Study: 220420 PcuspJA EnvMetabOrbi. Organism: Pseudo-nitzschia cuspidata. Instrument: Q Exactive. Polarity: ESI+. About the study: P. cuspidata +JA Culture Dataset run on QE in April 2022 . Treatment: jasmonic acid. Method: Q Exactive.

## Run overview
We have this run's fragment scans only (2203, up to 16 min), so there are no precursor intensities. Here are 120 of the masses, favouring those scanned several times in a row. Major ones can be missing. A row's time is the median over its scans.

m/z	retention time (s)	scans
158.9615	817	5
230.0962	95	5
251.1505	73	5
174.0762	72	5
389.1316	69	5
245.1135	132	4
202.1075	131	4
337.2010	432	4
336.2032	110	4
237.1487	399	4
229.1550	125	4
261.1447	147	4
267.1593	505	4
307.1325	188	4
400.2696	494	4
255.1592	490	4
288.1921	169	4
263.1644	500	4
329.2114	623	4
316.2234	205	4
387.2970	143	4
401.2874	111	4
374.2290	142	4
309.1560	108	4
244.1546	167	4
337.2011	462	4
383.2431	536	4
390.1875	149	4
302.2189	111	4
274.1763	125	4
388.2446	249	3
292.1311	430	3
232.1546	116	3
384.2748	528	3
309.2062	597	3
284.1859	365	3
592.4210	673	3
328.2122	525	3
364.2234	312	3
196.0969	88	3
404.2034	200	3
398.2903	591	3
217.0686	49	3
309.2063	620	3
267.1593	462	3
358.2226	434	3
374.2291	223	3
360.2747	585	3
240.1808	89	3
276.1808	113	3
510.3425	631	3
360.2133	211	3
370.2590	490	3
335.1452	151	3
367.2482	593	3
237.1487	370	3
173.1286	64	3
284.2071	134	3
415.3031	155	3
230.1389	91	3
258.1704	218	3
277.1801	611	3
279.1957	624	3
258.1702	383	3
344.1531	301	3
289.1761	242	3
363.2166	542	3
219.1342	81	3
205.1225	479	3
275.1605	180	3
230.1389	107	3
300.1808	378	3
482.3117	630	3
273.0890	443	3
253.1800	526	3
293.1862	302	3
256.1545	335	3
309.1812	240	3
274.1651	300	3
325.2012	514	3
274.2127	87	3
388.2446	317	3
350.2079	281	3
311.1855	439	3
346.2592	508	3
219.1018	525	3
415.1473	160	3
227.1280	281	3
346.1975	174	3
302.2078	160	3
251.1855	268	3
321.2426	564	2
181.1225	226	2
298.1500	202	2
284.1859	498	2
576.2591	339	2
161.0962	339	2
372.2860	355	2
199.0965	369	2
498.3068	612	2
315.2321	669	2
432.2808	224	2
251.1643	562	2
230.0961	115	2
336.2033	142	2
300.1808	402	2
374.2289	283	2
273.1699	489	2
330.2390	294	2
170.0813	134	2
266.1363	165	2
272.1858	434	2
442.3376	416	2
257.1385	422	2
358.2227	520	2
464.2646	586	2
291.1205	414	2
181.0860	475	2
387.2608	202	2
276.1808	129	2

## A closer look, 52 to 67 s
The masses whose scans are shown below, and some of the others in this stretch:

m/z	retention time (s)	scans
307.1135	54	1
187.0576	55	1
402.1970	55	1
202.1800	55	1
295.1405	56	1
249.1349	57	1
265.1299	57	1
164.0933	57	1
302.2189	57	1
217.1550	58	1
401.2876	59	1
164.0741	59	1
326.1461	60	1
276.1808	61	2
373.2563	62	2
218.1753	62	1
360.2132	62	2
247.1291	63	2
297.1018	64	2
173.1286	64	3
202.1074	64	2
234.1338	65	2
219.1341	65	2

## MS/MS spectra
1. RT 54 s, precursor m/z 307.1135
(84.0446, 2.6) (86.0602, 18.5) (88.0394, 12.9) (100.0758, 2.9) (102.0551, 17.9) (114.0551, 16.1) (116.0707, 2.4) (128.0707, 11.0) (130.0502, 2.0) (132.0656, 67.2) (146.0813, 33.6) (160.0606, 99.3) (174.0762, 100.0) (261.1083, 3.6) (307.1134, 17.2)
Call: C11H19N2O8+; most likely C11H18N2O8 as [M+H]+. No structure assigned. Estimated probability 1.00. Class: Carboxylic acids and derivatives.
Annotated peaks: 86.0602 = C4H8NO+; 88.0394 = C3H6NO2+; 102.0551 = C4H8NO2+; 114.0551 = C5H8NO2+; 128.0707 = C6H10NO2+; 132.0656 = C5H10NO3+; 146.0813 = C6H12NO3+; 160.0606 = C6H10NO4+; 174.0762 = C7H12NO4+; 307.1134 = C11H19N2O8+ precursor
Ranked candidates for C11H18N2O8 [M+H]+: CC(C(=O)O)N(CCN(CC(=O)O)CC(=O)O)CC(=O)O, p=14%; COC(=O)CN(CCN(CC(=O)O)CC(=O)O)CC(=O)O (in silico), p=4%; CC(CN(CC(=O)O)CC(=O)O)N(CC(=O)O)CC(=O)O, p=3%; none of these, p=79%

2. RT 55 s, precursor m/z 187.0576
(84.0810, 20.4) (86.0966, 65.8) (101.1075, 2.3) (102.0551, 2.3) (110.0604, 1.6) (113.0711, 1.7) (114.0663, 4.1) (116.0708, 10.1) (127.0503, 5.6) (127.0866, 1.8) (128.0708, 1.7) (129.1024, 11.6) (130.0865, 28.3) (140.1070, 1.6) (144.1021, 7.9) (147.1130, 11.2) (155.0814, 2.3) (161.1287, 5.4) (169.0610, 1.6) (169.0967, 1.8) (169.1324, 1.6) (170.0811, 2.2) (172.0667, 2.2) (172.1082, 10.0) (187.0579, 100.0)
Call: Fragments with one fitting formula: 127.0503 C5H7N2O2+, 114.0663 C4H8N3O+.

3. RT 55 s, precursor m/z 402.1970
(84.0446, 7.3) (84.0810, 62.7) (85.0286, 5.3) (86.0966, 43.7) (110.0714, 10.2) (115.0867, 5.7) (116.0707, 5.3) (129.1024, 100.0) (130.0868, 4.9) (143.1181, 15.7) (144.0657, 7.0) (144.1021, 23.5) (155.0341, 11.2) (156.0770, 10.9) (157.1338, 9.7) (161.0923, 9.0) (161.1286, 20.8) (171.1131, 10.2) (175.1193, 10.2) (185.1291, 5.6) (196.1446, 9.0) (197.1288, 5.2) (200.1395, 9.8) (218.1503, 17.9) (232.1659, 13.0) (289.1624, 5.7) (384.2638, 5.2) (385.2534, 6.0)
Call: Fragments with one fitting formula: 171.1131 C8H15N2O2+, 161.1286 C7H17N2O2+, 161.0923 C6H13N2O3+, 157.1338 C8H17N2O+, 156.0770 C6H10N3O2+, 155.0341 C7H7O4+, 144.1021 C7H14NO2+, 144.0657 C6H10NO3+, 143.1181 C7H15N2O+, 129.1024 C6H13N2O+, 116.0707 C5H10NO2+, 115.0867 C5H11N2O+, 110.0714 C5H8N3+, 86.0966 C5H12N+, 85.0286 C4H5O2+, 84.0810 C5H10N+, 84.0446 C4H6NO+. Often a marker: 86.0966 (leucine or isoleucine immonium), 84.0810 (lysine or pipecolate immonium); isomers are possible.

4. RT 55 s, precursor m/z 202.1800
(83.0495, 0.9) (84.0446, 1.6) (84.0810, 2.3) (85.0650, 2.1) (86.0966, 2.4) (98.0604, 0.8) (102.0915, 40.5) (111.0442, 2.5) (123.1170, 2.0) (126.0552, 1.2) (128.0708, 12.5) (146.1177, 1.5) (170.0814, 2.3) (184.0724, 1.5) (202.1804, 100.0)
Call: [M+H]+ of C11H23NO2; a weak lead is 4-Hydroxy-1-(2-hydroxyethyl)-2,2,6,6-tetramethylpiperidine, CC1(C)CC(O)CC(C)(C)N1CCO or something close to it. Estimated probability 0.54.
Annotated peaks: 84.0810 = C5H10N+; 85.0650 = C5H9O+; 86.0966 = C5H12N+; 102.0915 = C5H12NO+; 123.1170 = C9H15+; 202.1804 = C11H24NO2+ precursor
Ranked candidates for C11H23NO2 [M+H]+: 4-Hydroxy-1-(2-hydroxyethyl)-2,2,6,6-tetramethylpiperidine, CC1(C)CC(O)CC(C)(C)N1CCO, p=27%; none of these, p=73%

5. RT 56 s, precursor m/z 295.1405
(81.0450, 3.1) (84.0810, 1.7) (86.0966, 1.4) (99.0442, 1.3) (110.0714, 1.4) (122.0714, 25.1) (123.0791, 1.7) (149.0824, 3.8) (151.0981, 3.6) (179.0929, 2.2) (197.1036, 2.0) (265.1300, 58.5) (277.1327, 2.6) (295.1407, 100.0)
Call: Ion formula probably C13H19N4O4+. Estimated probability 0.53.
Annotated peaks: 81.0450 = C4H5N2+; 122.0714 = C6H8N3+; 149.0824 = C7H9N4+; 151.0981 = C7H11N4+; 265.1300 = C12H17N4O3+; 295.1407 = C13H19N4O4+ precursor

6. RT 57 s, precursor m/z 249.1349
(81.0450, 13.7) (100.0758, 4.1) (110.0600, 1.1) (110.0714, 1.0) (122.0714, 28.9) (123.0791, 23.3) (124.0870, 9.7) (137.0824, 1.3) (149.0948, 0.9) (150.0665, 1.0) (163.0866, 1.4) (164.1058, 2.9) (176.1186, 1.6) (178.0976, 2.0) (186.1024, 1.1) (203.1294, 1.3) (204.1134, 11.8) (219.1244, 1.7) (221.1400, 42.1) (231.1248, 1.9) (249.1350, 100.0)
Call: C12H17N4O2+; most likely C12H16N4O2 as [M+H]+. No structure assigned. Estimated probability 0.85. Class: Diazines.
Annotated peaks: 81.0450 = C4H5N2+; 100.0758 = C5H10NO+; 122.0714 = C6H8N3+; 124.0870 = C6H10N3+; 178.0976 = C9H12N3O+; 204.1134 = C11H14N3O+; 219.1244 = C11H15N4O+; 231.1248 = C12H15N4O+; 249.1350 = C12H17N4O2+ precursor
Ranked candidates for C12H16N4O2 [M+H]+: CC(=CC=CO)N(C=O)Cc1cnc(C)nc1N (in silico), p=13%; none of these, p=87%

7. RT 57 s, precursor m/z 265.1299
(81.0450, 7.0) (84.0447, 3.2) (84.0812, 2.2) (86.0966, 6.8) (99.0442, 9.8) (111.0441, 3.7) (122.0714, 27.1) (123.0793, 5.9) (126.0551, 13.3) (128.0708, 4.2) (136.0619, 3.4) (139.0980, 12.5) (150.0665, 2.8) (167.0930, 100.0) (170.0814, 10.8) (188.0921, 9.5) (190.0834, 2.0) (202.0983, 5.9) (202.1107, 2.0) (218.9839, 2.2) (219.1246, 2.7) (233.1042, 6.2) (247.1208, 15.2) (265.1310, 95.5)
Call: Ion formula probably C12H17N4O3+. Estimated probability 0.77.
Annotated peaks: 81.0450 = C4H5N2+; 86.0966 = C5H12N+; 99.0442 = C5H7O2+; 122.0714 = C6H8N3+; 126.0551 = C6H8NO2+; 128.0708 = C6H10NO2+; 139.0980 = C6H11N4+; 167.0930 = C7H11N4O+; 170.0814 = C8H12NO3+; 202.0983 = C11H12N3O+; 233.1042 = C11H13N4O2+; 265.1310 = C12H17N4O3+ precursor

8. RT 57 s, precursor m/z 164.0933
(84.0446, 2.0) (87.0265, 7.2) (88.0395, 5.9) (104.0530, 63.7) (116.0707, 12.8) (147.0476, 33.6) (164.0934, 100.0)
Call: Fragments with one fitting formula: 116.0707 C5H10NO2+, 88.0395 C3H6NO2+.

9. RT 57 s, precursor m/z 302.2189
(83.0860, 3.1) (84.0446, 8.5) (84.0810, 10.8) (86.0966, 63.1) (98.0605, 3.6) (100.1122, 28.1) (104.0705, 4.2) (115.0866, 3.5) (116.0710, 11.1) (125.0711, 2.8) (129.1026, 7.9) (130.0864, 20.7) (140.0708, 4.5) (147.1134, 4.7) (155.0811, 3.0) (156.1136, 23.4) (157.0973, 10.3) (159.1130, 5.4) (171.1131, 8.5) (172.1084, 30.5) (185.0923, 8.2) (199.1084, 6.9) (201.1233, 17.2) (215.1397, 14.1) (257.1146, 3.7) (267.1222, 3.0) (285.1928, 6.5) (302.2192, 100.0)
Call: C13H28N5O3+; most likely C13H27N5O3 as [M+H]+. No structure assigned. Estimated probability 0.83. Class: Carboxylic acids and derivatives.
Annotated peaks: 83.0860 = C6H11+; 84.0446 = C4H6NO+; 84.0810 = C5H10N+; 86.0966 = C5H12N+; 98.0605 = C5H8NO+; 100.1122 = C6H14N+; 104.0705 = C4H10NO2+; 115.0866 = C5H11N2O+; 116.0710 = C5H10NO2+; 125.0711 = C6H9N2O+; 129.1026 = C6H13N2O+; 130.0864 = C6H12NO2+; 140.0708 = C7H10NO2+; 147.1134 = C6H15N2O2+; 155.0811 = C7H11N2O2+; 156.1136 = C7H14N3O+; 157.0973 = C7H13N2O2+; 159.1130 = C7H15N2O2+; 171.1131 = C8H15N2O2+; 172.1084 = C7H14N3O2+; 185.0923 = C8H13N2O3+; 199.1084 = C9H15N2O3+; 201.1233 = C9H17N2O3+; 215.1397 = C10H19N2O3+; 285.1928 = C13H25N4O3+; 302.2192 = C13H28N5O3+ precursor

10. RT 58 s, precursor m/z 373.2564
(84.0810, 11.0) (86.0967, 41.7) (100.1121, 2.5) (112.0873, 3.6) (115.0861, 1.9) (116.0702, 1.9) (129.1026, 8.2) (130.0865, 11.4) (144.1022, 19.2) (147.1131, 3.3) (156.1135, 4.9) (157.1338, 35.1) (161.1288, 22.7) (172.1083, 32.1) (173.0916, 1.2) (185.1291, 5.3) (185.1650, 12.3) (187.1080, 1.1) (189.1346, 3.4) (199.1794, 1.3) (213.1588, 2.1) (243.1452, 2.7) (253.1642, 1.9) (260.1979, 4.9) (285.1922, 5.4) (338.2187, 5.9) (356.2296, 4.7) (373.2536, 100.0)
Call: Precursor loses NH3 to 356.2296, H2O + NH3 to 338.2187. Formula candidates: C16H33N6O4+ 0.86. If right, neutral C16H32N6O4, [M+H]+. Under C16H33N6O4+: fragments: 356.2296 C16H30N5O4+, 338.2187 C16H28N5O3+, 285.1922 C13H25N4O3+, 260.1979 C12H26N3O3+, 243.1452 C10H19N4O3+, 189.1346 C7H17N4O2+, 185.1650 C10H21N2O+, 185.1291 C9H17N2O2+, 172.1083 C7H14N3O2+, 161.1288 C7H17N2O2+, 157.1338 C8H17N2O+, 156.1135 C7H14N3O+, 147.1131 C6H15N2O2+, 144.1022 C7H14NO2+, 130.0865 C6H12NO2+, 129.1026 C6H13N2O+, 116.0702 C5H10NO2+, 115.0861 C5H11N2O+, 112.0873 C5H10N3+, 100.1121 C6H14N+, 86.0967 C5H12N+, 84.0810 C5H10N+.

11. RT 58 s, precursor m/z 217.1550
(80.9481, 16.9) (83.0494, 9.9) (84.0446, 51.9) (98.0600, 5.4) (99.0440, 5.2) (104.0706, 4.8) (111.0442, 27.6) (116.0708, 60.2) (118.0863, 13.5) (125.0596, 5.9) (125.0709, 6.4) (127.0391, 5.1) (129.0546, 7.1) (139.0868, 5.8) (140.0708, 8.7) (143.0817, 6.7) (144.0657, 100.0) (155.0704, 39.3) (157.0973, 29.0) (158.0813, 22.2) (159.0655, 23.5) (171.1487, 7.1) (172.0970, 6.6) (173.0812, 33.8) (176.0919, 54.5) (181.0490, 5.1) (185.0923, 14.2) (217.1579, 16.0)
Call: Ion formula probably C10H21N2O3+. This ion alone may not settle the call. Estimated probability 0.86.
Annotated peaks: 83.0494 = C5H7O+; 84.0446 = C4H6NO+; 98.0600 = C5H8NO+; 99.0440 = C5H7O2+; 104.0706 = C4H10NO2+; 111.0442 = C6H7O2+; 116.0708 = C5H10NO2+; 118.0863 = C5H12NO2+; 125.0596 = C7H9O2+; 129.0546 = C6H9O3+; 139.0868 = C7H11N2O+; 140.0708 = C7H10NO2+; 143.0817 = C6H11N2O2+; 144.0657 = C6H10NO3+; 157.0973 = C7H13N2O2+; 158.0813 = C7H12NO3+; 171.1487 = C9H19N2O+; 172.0970 = C8H14NO3+

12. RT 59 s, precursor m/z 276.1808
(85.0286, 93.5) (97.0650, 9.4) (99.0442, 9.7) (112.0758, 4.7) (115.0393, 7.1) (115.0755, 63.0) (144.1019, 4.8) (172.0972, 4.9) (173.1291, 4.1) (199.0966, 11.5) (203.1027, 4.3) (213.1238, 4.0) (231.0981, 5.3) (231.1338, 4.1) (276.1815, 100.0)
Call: acylcarnitine; CAR 6:0;O; C13H25NO5; [M+H]+.
Annotated peaks: 85.0286 = C4H5O2+; 97.0650 = C6H9O+; 99.0442 = C5H7O2+; 112.0758 = C6H10NO+; 115.0393 = C5H7O3+; 115.0755 = C6H11O2+; 144.1019 = C7H14NO2+; 172.0972 = C8H14NO3+; 199.0966 = C10H15O4+; 276.1815 = C13H26NO5+ precursor

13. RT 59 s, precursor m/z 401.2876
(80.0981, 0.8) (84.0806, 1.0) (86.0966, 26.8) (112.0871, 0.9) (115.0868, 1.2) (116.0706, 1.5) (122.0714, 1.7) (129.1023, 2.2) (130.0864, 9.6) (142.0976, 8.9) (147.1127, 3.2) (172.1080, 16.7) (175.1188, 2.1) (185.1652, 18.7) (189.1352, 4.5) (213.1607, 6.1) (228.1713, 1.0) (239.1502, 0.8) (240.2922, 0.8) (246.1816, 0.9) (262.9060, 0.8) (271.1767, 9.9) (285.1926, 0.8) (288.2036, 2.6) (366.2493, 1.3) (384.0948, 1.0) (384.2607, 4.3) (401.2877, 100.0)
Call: C18H37N6O4+; most likely C18H36N6O4 as [M+H]+. No structure assigned. Estimated probability 0.96. Class: Polypeptides.
Annotated peaks: 86.0966 = C5H12N+; 115.0868 = C5H11N2O+; 116.0706 = C5H10NO2+; 122.0714 = C6H8N3+; 129.1023 = C6H13N2O+; 130.0864 = C6H12NO2+; 142.0976 = C6H12N3O+; 147.1127 = C6H15N2O2+; 172.1080 = C7H14N3O2+; 175.1188 = C6H15N4O2+; 185.1652 = C10H21N2O+; 189.1352 = C7H17N4O2+; 213.1607 = C11H21N2O2+; 271.1767 = C12H23N4O3+; 288.2036 = C12H26N5O3+; 366.2493 = C18H32N5O3+; 384.2607 = C18H34N5O4+; 401.2877 = C18H37N6O4+ precursor

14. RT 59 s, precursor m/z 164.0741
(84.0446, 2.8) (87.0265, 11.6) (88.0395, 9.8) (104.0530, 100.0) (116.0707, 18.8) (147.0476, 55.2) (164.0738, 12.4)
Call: The ion is C6H14NO2S+. Estimated probability 1.00. Class: Carboxylic acids and derivatives.
Annotated peaks: 87.0265 = C4H7S+; 88.0395 = C3H6NO2+; 104.0530 = C4H10NS+; 116.0707 = C5H10NO2+; 147.0476 = C6H11O2S+; 164.0738 = C6H14NO2S+ precursor

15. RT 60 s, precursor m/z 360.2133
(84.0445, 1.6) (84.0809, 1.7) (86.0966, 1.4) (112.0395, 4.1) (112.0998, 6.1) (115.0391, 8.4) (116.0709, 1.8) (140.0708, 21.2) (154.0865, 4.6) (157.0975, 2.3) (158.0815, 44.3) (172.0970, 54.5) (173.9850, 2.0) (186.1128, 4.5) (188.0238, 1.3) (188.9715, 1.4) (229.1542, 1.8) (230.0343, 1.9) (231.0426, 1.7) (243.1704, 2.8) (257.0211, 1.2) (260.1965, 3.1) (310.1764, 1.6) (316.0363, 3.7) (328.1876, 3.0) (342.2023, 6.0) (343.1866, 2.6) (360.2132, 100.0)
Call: The ion is C16H30N3O6+. Estimated probability 1.00. Class: Carboxylic acids and derivatives.
Annotated peaks: 112.0395 = C5H6NO2+; 115.0391 = C5H7O3+; 140.0708 = C7H10NO2+; 154.0865 = C8H12NO2+; 157.0975 = C7H13N2O2+; 158.0815 = C7H12NO3+; 172.0970 = C8H14NO3+; 186.1128 = C9H16NO3+; 243.1704 = C12H23N2O3+; 260.1965 = C12H26N3O3+; 328.1876 = C15H26N3O5+; 342.2023 = C16H28N3O5+; 343.1866 = C16H27N2O6+; 360.2132 = C16H30N3O6+ precursor

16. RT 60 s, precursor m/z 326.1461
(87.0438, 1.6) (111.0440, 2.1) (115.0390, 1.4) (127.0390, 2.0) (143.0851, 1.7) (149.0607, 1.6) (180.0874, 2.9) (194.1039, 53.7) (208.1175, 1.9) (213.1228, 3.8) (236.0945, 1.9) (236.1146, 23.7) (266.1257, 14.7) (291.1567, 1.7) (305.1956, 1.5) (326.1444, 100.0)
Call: Precursor loses C2H4O2 to 266.1257, C5H8O4 to 194.1039.

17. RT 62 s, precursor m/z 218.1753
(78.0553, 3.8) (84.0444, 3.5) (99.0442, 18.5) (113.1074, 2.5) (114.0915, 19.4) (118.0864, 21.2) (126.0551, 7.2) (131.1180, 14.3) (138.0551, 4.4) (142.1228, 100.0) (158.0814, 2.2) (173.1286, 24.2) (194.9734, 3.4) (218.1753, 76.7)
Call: C11H24NO3+; most likely C11H23NO3 as [M+H]+. No structure assigned. Estimated probability 0.87.
Annotated peaks: 99.0442 = C5H7O2+; 114.0915 = C6H12NO+; 118.0864 = C5H12NO2+; 142.1228 = C8H16NO+; 218.1753 = C11H24NO3+ precursor

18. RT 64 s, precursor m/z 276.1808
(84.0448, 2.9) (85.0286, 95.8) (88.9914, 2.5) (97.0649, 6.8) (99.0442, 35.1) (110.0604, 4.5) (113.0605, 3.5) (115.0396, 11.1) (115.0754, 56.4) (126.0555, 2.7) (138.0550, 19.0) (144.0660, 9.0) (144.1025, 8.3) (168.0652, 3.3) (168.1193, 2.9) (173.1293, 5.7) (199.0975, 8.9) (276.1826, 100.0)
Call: Fragments are those of a acylcarnitine. Mass fits CAR 6:0;O, C13H25NO5, as [M+H]+. Only the carbons, unsaturation and extra oxygens of the chain are known.
Annotated peaks: 85.0286 = C4H5O2+; 97.0649 = C6H9O+; 99.0442 = C5H7O2+; 110.0604 = C6H8NO+; 115.0396 = C5H7O3+; 115.0754 = C6H11O2+; 138.0550 = C7H8NO2+; 144.0660 = C6H10NO3+; 144.1025 = C7H14NO2+; 199.0975 = C10H15O4+; 276.1826 = C13H26NO5+ precursor

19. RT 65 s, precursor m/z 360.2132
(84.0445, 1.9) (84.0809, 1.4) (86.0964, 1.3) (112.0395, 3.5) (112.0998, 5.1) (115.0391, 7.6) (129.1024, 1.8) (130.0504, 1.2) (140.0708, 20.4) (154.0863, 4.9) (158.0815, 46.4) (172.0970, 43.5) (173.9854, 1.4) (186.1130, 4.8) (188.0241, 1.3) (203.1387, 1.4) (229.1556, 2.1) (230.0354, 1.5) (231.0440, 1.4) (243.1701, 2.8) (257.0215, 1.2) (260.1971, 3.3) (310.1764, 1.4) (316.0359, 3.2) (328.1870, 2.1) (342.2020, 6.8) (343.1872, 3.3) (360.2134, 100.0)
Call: The ion is C16H30N3O6+. Estimated probability 1.00. Class: Carboxylic acids and derivatives.
Annotated peaks: 84.0445 = C4H6NO+; 112.0395 = C5H6NO2+; 115.0391 = C5H7O3+; 140.0708 = C7H10NO2+; 154.0863 = C8H12NO2+; 158.0815 = C7H12NO3+; 172.0970 = C8H14NO3+; 186.1130 = C9H16NO3+; 229.1556 = C11H21N2O3+; 243.1701 = C12H23N2O3+; 260.1971 = C12H26N3O3+; 328.1870 = C15H26N3O5+; 342.2020 = C16H28N3O5+; 343.1872 = C16H27N2O6+; 360.2134 = C16H30N3O6+ precursor

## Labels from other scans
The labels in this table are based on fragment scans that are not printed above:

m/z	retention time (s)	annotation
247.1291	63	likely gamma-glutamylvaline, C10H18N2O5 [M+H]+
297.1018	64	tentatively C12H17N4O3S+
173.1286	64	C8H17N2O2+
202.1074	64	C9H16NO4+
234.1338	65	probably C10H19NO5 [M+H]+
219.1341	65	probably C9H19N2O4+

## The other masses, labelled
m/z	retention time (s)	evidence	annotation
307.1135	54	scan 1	probably C11H18N2O8 [M+H]+
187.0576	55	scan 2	unassigned
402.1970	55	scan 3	unassigned
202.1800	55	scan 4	tentatively 4-Hydroxy-1-(2-hydroxyethyl)-2,2,6,6-tetramethylpiperidine or an isomer, C11H23NO2 [M+H]+, usually a lab contaminant
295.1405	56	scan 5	tentatively C13H19N4O4+
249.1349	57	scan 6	probably C12H16N4O2 [M+H]+
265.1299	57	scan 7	tentatively C12H17N4O3+
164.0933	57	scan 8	unassigned
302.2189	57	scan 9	probably C13H27N5O3 [M+H]+
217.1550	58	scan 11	tentatively C10H21N2O3+
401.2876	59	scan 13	probably C18H36N6O4 [M+H]+
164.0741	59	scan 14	C6H14NO2S+
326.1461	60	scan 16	unassigned
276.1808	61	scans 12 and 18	CAR 6:0;O, C13H25NO5 [M+H]+
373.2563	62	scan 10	unassigned
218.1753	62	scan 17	probably C11H23NO3 [M+H]+
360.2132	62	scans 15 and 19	C16H30N3O6+